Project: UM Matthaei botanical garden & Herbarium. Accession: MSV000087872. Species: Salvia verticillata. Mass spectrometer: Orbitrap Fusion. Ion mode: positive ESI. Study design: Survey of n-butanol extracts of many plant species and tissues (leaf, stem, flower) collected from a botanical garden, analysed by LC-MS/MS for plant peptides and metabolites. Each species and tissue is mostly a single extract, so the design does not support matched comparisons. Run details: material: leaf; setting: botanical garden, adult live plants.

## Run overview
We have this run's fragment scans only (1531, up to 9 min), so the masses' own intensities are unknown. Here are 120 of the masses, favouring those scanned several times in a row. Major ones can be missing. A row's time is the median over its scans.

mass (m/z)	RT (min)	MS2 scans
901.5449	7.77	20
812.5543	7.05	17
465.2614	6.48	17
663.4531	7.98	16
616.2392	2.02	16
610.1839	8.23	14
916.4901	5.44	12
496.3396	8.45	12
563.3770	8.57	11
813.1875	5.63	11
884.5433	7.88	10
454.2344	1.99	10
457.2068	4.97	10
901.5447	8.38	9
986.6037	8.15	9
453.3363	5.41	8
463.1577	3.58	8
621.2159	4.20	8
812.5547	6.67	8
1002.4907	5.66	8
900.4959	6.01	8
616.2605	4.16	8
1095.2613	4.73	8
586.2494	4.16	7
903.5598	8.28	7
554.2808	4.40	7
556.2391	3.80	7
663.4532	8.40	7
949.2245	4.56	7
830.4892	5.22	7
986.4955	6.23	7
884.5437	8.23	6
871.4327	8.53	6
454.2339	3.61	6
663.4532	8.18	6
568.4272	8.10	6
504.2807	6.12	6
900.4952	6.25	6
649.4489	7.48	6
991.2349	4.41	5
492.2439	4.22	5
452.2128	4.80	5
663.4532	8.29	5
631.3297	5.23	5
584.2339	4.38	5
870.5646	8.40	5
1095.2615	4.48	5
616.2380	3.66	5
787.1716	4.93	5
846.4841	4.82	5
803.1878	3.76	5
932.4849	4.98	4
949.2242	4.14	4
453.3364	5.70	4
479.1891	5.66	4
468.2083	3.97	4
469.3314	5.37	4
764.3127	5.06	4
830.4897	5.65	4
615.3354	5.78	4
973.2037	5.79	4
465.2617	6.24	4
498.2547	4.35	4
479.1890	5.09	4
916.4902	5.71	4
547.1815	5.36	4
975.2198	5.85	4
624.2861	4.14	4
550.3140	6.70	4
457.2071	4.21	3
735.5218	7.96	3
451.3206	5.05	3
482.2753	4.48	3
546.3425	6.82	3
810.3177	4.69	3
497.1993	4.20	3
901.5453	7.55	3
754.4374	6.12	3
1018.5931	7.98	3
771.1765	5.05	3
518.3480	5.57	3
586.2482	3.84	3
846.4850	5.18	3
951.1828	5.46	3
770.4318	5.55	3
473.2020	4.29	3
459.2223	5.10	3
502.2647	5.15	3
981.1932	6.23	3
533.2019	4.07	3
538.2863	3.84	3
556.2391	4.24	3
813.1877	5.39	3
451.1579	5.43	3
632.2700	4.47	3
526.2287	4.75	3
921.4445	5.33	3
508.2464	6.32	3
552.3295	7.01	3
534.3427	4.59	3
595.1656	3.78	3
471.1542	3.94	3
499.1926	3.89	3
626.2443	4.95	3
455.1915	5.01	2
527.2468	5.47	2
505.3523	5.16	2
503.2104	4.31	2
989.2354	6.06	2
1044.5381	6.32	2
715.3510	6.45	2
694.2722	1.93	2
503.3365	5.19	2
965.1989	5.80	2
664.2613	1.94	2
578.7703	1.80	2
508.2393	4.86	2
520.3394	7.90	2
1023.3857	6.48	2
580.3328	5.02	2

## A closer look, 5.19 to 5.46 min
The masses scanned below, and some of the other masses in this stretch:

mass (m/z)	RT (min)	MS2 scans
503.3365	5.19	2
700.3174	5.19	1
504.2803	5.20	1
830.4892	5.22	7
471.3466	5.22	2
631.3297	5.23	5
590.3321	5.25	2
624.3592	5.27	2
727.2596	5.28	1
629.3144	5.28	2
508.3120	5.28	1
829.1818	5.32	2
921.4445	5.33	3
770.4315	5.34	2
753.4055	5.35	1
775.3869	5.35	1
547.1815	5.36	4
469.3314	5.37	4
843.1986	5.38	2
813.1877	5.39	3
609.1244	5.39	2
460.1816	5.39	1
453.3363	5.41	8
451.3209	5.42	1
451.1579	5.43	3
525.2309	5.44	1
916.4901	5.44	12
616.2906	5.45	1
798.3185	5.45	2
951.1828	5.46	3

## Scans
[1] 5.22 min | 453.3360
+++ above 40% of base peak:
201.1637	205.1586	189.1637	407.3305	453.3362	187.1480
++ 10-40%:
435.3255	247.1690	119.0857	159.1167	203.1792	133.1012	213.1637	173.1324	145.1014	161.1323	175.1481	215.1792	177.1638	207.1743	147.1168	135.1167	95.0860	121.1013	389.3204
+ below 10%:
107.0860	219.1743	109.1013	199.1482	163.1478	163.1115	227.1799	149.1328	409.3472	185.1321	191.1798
Ion formula C30H45O3+; adduct and structure open.
Annotated peaks:
95.0860 C7H11+
107.0860 C8H11+
109.1013 C8H13+
119.0857 C9H11+
121.1013 C9H13+
133.1012 C10H13+
135.1167 C10H15+
145.1014 C11H13+
147.1168 C11H15+
149.1328 C11H17+
159.1167 C12H15+
161.1323 C12H17+
163.1115 C11H15O+
163.1478 C12H19+
173.1324 C13H17+
175.1481 C13H19+
177.1638 C13H21+
185.1321 C14H17+
187.1480 C14H19+
189.1637 C14H21+
191.1798 C14H23+
199.1482 C15H19+
201.1637 C15H21+
203.1792 C15H23+
205.1586 C14H21O+
207.1743 C14H23O+
213.1637 C16H21+
215.1792 C16H23+
219.1743 C15H23O+
227.1799 C17H23+
247.1690 C16H23O2+
389.3204 C29H41+ (loss of CH2O2 + H2O)
407.3305 C29H43O+ (loss of CH2O2)
409.3472 C29H45O+ (loss of CO2)
435.3255 C30H43O2+ (loss of H2O)
453.3362 precursor

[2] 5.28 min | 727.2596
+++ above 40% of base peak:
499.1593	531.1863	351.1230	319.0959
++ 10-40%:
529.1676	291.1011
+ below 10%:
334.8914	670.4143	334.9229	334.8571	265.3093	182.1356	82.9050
Tentative composition C37H43O15+. This scan alone may not settle the call.
Annotated peaks:
291.1011 C19H15O3+
319.0959 C20H15O4+
351.1230 C21H19O5+
499.1593 C26H27O10+
531.1863 C27H31O11+ (loss of C10H12O4)

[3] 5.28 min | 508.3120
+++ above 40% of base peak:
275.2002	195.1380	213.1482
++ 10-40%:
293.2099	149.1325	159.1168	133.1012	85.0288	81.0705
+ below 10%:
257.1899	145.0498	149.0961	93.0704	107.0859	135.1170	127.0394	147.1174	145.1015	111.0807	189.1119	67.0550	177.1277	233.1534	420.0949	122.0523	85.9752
Ion C24H46NO10+, likely [M+NH4]+ of C24H42O10; structure open.
Annotated peaks:
67.0550 C5H7+
81.0705 C6H9+
85.0288 C4H5O2+
93.0704 C7H9+
107.0859 C8H11+
111.0807 C7H11O+
127.0394 C6H7O3+
133.1012 C10H13+
135.1170 C10H15+
145.0498 C6H9O4+
145.1015 C11H13+
147.1174 C11H15+
149.0961 C10H13O+
149.1325 C11H17+
159.1168 C12H15+
177.1277 C12H17O+
189.1119 C9H17O4+
195.1380 C12H19O2+
213.1482 C12H21O3+
257.1899 C18H25O+
275.2002 C18H27O2+

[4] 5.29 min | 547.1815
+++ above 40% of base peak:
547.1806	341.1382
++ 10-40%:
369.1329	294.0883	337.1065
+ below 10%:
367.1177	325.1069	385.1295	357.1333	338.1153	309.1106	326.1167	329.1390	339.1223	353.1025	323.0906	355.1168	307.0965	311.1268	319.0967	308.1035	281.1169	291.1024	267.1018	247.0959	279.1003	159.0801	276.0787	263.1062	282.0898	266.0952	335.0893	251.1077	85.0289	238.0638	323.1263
Tentative composition C27H31O12+.
Annotated peaks:
294.0883 C18H14O4+•
307.0965 C19H15O4+
309.1106 C19H17O4+
311.1268 C19H19O4+
319.0967 C20H15O4+
323.0906 C19H15O5+
325.1069 C19H17O5+
329.1390 C19H21O5+
337.1065 C20H17O5+
338.1153 C20H18O5+•
339.1223 C20H19O5+
341.1382 C20H21O5+
353.1025 C20H17O6+ (loss of C7H14O6)
355.1168 C20H19O6+ (loss of C7H12O6)
357.1333 C20H21O6+ (loss of C7H10O6)
367.1177 C21H19O6+ (loss of C6H12O6)
369.1329 C21H21O6+ (loss of C6H10O6)
385.1295 C21H21O7+ (loss of C6H10O5)
547.1806 precursor

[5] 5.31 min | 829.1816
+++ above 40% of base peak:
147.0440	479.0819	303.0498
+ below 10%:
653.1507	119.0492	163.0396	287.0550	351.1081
Ion C38H37O21+, likely [M+H]+ of C38H36O21; structure open. Class: Flavonoids.
Annotated peaks:
119.0492 C8H7O+
147.0440 C9H7O2+
303.0498 C15H11O7+
479.0819 C21H19O13+
653.1507 C32H29O15+ (loss of C6H8O6)

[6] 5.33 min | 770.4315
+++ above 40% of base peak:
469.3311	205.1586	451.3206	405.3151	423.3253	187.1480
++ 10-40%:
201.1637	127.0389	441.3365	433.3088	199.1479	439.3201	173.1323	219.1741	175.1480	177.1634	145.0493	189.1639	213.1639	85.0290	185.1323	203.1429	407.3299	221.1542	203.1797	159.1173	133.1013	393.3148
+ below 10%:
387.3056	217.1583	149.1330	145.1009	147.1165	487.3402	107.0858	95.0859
Ion C39H64NO14+, likely [M+NH4]+ of C39H60O14; structure open.
Annotated peaks:
85.0290 C4H5O2+
95.0859 C7H11+
107.0858 C8H11+
127.0389 C6H7O3+
133.1013 C10H13+
145.0493 C6H9O4+
145.1009 C11H13+
147.1165 C11H15+
149.1330 C11H17+
159.1173 C12H15+
173.1323 C13H17+
175.1480 C13H19+
177.1634 C13H21+
185.1323 C14H17+
187.1480 C14H19+
189.1639 C14H21+
199.1479 C15H19+
201.1637 C15H21+
203.1429 C14H19O+
203.1797 C15H23+
205.1586 C14H21O+
213.1639 C16H21+
217.1583 C15H21O+
219.1741 C15H23O+
221.1542 C14H21O2+
387.3056 C29H39+
393.3148 C28H41O+
405.3151 C29H41O+
407.3299 C29H43O+
423.3253 C29H43O2+
439.3201 C29H43O3+
441.3365 C29H45O3+
451.3206 C30H43O3+
469.3311 C30H45O4+
487.3402 C30H47O5+

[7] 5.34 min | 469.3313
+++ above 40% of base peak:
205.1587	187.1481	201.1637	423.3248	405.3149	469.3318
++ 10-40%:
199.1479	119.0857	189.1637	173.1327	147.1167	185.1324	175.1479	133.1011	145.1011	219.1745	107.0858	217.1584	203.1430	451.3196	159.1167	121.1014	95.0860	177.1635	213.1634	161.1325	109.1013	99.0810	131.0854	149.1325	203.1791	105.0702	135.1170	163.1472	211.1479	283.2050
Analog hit: a known compound | C=C(C)C1CCC2(C(=O)O)CCC3(C)C(CCC4C5(C)CCC(=O)C(C)(C)C5C(O)CC43C)C12 | [M+H]+ | delta -2.0157 | -H2. So [M+H]+ of C30H44O4. Most simply two fewer hydrogens (one more ring or double bond), position undetermined. The link is tentative.
Annotated peaks:
95.0860 C7H11+
105.0702 C8H9+
107.0858 C8H11+
109.1013 C8H13+
119.0857 C9H11+
121.1014 C9H13+
131.0854 C10H11+
133.1011 C10H13+
135.1170 C10H15+
145.1011 C11H13+
147.1167 C11H15+
149.1325 C11H17+
159.1167 C12H15+
161.1325 C12H17+
163.1472 C12H19+
173.1327 C13H17+
175.1479 C13H19+
177.1635 C13H21+
185.1324 C14H17+
187.1481 C14H19+
189.1637 C14H21+
199.1479 C15H19+
201.1637 C15H21+
203.1430 C14H19O+
203.1791 C15H23+
205.1587 C14H21O+
211.1479 C16H19+
213.1634 C16H21+
217.1584 C15H21O+
219.1745 C15H23O+
405.3149 C29H41O+ (loss of CH2O2 + H2O)
451.3196 C30H43O3+ (loss of H2O)
469.3318 precursor

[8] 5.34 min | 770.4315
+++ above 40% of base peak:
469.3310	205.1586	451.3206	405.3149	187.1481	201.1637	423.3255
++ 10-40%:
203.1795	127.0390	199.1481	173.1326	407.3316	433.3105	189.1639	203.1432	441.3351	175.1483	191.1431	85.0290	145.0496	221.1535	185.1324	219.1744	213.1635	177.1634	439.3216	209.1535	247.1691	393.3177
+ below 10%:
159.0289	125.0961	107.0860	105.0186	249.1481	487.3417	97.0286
Ion C39H64NO14+, likely [M+NH4]+ of C39H60O14; structure open.
Annotated peaks:
85.0290 C4H5O2+
97.0286 C5H5O2+
105.0186 C3H5O4+
107.0860 C8H11+
125.0961 C8H13O+
127.0390 C6H7O3+
145.0496 C6H9O4+
159.0289 C6H7O5+
173.1326 C13H17+
175.1483 C13H19+
177.1634 C13H21+
185.1324 C14H17+
187.1481 C14H19+
189.1639 C14H21+
191.1431 C13H19O+
199.1481 C15H19+
201.1637 C15H21+
203.1432 C14H19O+
203.1795 C15H23+
205.1586 C14H21O+
209.1535 C13H21O2+
213.1635 C16H21+
219.1744 C15H23O+
221.1535 C14H21O2+
247.1691 C16H23O2+
249.1481 C15H21O3+
405.3149 C29H41O+
407.3316 C29H43O+
423.3255 C29H43O2+
439.3216 C29H43O3+
441.3351 C29H45O3+
451.3206 C30H43O3+
469.3310 C30H45O4+
487.3417 C30H47O5+

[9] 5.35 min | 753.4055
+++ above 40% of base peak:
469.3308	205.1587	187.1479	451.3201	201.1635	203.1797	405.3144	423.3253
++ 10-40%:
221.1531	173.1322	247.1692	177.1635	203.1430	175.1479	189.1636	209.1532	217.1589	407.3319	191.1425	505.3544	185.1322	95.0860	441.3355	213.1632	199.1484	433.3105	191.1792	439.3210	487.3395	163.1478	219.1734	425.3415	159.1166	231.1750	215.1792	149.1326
Elutes with scan 6, and the two masses fit one molecule, C39H60O14, as [M+NH4]+ there and [M+H]+ here. That would make the ion C39H61O14+.
Annotated peaks:
95.0860 C7H11+
149.1326 C11H17+
159.1166 C12H15+
163.1478 C12H19+
173.1322 C13H17+
175.1479 C13H19+
177.1635 C13H21+
185.1322 C14H17+
187.1479 C14H19+
189.1636 C14H21+
191.1425 C13H19O+
191.1792 C14H23+
199.1484 C15H19+
201.1635 C15H21+
203.1430 C14H19O+
203.1797 C15H23+
205.1587 C14H21O+
209.1532 C13H21O2+
213.1632 C16H21+
215.1792 C16H23+
217.1589 C15H21O+
219.1734 C15H23O+
221.1531 C14H21O2+
231.1750 C16H23O+
247.1692 C16H23O2+
405.3144 C29H41O+
407.3319 C29H43O+
423.3253 C29H43O2+
425.3415 C29H45O2+
433.3105 C30H41O2+
439.3210 C29H43O3+
441.3355 C29H45O3+
451.3201 C30H43O3+
469.3308 C30H45O4+
487.3395 C30H47O5+
505.3544 C30H49O6+

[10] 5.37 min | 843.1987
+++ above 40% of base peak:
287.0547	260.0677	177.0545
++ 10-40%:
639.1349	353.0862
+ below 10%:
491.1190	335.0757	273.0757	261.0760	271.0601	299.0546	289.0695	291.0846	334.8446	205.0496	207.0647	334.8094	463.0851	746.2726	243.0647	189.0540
Ion formula C39H39O21+; adduct and structure open.
Annotated peaks:
177.0545 C10H9O3+
260.0677 C14H12O5+•
261.0760 C14H13O5+
271.0601 C15H11O5+
273.0757 C15H13O5+
287.0547 C15H11O6+
335.0757 C16H15O8+
353.0862 C16H17O9+
491.1190 C23H23O12+
639.1349 C31H27O15+

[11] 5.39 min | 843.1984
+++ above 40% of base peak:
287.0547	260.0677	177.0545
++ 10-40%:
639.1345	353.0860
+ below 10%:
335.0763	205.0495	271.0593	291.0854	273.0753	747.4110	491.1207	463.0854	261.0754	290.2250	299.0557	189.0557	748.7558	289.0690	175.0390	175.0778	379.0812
Ion formula C39H39O21+; adduct and structure open.
Annotated peaks:
177.0545 C10H9O3+
205.0495 C11H9O4+
260.0677 C14H12O5+•
271.0593 C15H11O5+
273.0753 C15H13O5+
287.0547 C15H11O6+
291.0854 C15H15O6+
335.0763 C16H15O8+
353.0860 C16H17O9+
491.1207 C23H23O12+
639.1345 C31H27O15+

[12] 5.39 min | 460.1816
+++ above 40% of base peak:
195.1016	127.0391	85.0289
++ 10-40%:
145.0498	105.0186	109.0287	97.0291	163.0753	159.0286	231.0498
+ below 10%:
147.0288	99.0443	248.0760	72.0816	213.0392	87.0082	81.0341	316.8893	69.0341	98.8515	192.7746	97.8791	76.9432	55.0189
Ion C20H30NO11+, likely [M+NH4]+ of C20H26O11; structure open.
Annotated peaks:
69.0341 C4H5O+
81.0341 C5H5O+
85.0289 C4H5O2+
87.0082 C3H3O3+
97.0291 C5H5O2+
99.0443 C5H7O2+
105.0186 C3H5O4+
109.0287 C6H5O2+
127.0391 C6H7O3+
145.0498 C6H9O4+
147.0288 C5H7O5+
159.0286 C6H7O5+
163.0753 C10H11O2+
195.1016 C11H15O3+
213.0392 C9H9O6+
231.0498 C9H11O7+
248.0760 C9H14NO7+
Ranked candidates for C20H26O11 [M+NH4]+:
11% C=CCc1cc(OC)c(OC2OC(COC(=O)CC(=O)O)C(O)C(O)C2O)c(OC)c1 (in silico)
89% other

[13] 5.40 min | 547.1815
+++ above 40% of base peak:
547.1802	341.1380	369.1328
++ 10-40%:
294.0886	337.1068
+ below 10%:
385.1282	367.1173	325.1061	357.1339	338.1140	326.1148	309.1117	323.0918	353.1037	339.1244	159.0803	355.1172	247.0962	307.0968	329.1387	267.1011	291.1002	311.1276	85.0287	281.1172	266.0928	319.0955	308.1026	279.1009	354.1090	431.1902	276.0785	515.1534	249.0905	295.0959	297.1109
Tentative composition C27H31O12+.
Annotated peaks:
85.0287 C4H5O2+
159.0803 C11H11O+
247.0962 C14H15O4+
267.1011 C17H15O3+
281.1172 C18H17O3+
291.1002 C19H15O3+
294.0886 C18H14O4+•
307.0968 C19H15O4+
309.1117 C19H17O4+
311.1276 C19H19O4+
323.0918 C19H15O5+
325.1061 C19H17O5+
326.1148 C19H18O5+•
329.1387 C19H21O5+
337.1068 C20H17O5+
338.1140 C20H18O5+•
339.1244 C20H19O5+
341.1380 C20H21O5+
353.1037 C20H17O6+ (loss of C7H14O6)
355.1172 C20H19O6+ (loss of C7H12O6)
357.1339 C20H21O6+ (loss of C7H10O6)
367.1173 C21H19O6+ (loss of C6H12O6)
369.1328 C21H21O6+ (loss of C6H10O6)
385.1282 C21H21O7+ (loss of C6H10O5)
547.1802 precursor

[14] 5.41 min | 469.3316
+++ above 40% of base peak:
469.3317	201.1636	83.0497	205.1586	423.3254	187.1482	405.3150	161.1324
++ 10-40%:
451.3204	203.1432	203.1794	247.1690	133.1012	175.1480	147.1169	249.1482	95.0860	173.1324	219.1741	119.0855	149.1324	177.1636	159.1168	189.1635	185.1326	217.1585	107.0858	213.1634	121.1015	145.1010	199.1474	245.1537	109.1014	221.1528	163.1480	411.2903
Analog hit: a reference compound | C=C(C)C1CCC2(C(=O)O)CCC3(C)C(CCC4C5(C)CCC(=O)C(C)(C)C5C(O)CC43C)C12 | [M+H]+ | delta -2.0157 | -H2. Likely C30H44O4, observed as [M+H]+. The scaffold is a hypothesis.
Annotated peaks:
95.0860 C7H11+
107.0858 C8H11+
109.1014 C8H13+
119.0855 C9H11+
121.1015 C9H13+
133.1012 C10H13+
145.1010 C11H13+
147.1169 C11H15+
149.1324 C11H17+
159.1168 C12H15+
161.1324 C12H17+
163.1480 C12H19+
173.1324 C13H17+
175.1480 C13H19+
177.1636 C13H21+
185.1326 C14H17+
187.1482 C14H19+
189.1635 C14H21+
199.1474 C15H19+
201.1636 C15H21+
203.1432 C14H19O+
203.1794 C15H23+
205.1586 C14H21O+
213.1634 C16H21+
217.1585 C15H21O+
219.1741 C15H23O+
405.3150 C29H41O+ (loss of CH2O2 + H2O)
451.3204 C30H43O3+ (loss of H2O)
469.3317 precursor

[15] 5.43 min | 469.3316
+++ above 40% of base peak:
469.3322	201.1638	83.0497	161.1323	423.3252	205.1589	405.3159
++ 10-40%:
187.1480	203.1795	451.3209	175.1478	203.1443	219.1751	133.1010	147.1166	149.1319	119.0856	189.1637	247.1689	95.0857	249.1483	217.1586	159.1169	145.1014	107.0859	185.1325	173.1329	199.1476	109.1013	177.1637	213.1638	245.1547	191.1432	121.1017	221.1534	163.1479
Level 3: related to the [M+H-H2O]+ ion of Asiatic Acid, CC1CCC2(C(=O)O)CCC3(C)C(=CCC4C5(C)CC(O)C(O)C(C)(CO)C5CCC43C)C2C1C, with -H2 (-2.0157 Da). Ion formula C30H45O4+. Treat the relationship as a lead only.
Annotated peaks:
95.0857 C7H11+
107.0859 C8H11+
109.1013 C8H13+
119.0856 C9H11+
121.1017 C9H13+
133.1010 C10H13+
145.1014 C11H13+
147.1166 C11H15+
149.1319 C11H17+
159.1169 C12H15+
161.1323 C12H17+
163.1479 C12H19+
173.1329 C13H17+
175.1478 C13H19+
177.1637 C13H21+
185.1325 C14H17+
187.1480 C14H19+
189.1637 C14H21+
191.1432 C13H19O+
199.1476 C15H19+
201.1638 C15H21+
203.1795 C15H23+
205.1589 C14H21O+
213.1638 C16H21+
217.1586 C15H21O+
219.1751 C15H23O+
245.1547 C16H21O2+
247.1689 C16H23O2+
405.3159 C29H41O+ (loss of CH2O2 + H2O)
423.3252 C29H43O2+ (loss of CH2O2)
451.3209 C30H43O3+ (loss of H2O)
469.3322 precursor

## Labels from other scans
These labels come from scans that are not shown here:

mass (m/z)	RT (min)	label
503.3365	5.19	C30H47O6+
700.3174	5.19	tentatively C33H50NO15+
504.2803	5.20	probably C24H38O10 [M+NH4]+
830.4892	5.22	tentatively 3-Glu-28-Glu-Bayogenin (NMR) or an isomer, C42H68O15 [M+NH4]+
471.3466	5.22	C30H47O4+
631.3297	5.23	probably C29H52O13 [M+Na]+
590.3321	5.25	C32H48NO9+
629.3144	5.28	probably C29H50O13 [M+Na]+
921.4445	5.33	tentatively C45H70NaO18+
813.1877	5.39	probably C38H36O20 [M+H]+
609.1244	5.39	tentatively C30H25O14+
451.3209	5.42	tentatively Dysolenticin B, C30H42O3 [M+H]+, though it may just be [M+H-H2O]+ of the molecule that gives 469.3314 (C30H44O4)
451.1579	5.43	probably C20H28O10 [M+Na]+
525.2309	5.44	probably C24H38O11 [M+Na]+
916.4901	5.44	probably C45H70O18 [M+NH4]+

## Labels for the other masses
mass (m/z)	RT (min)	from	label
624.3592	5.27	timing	probably [M+NH4]+ of the molecule that gives 629.3144 (C29H50O13)
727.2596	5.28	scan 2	tentatively C37H43O15+
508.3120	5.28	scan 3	probably C24H42O10 [M+NH4]+
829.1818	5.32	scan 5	probably C38H36O21 [M+H]+
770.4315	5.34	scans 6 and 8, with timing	probably [M+NH4]+ of the molecule that gives 753.4055 (C39H60O14)
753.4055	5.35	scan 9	probably C39H60O14 [M+H]+
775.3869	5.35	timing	probably [M+Na]+ of the molecule that gives 753.4055 (C39H60O14)
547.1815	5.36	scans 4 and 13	tentatively C27H31O12+
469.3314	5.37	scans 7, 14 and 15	probably C30H44O4 [M+H]+
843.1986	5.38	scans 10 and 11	C39H39O21+
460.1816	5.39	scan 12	probably C20H26O11 [M+NH4]+
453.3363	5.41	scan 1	C30H45O3+
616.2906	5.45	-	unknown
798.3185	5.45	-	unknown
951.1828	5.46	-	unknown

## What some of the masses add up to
- At 5.28 min, 2 masses probably come from one molecule, C29H50O13: 629.3144 [M+Na]+ and 624.3592 [M+NH4]+.
- At 5.35 min, 3 masses probably come from one molecule, C39H60O14: 753.4055 [M+H]+, 775.3869 [M+Na]+ and 770.4315 [M+NH4]+.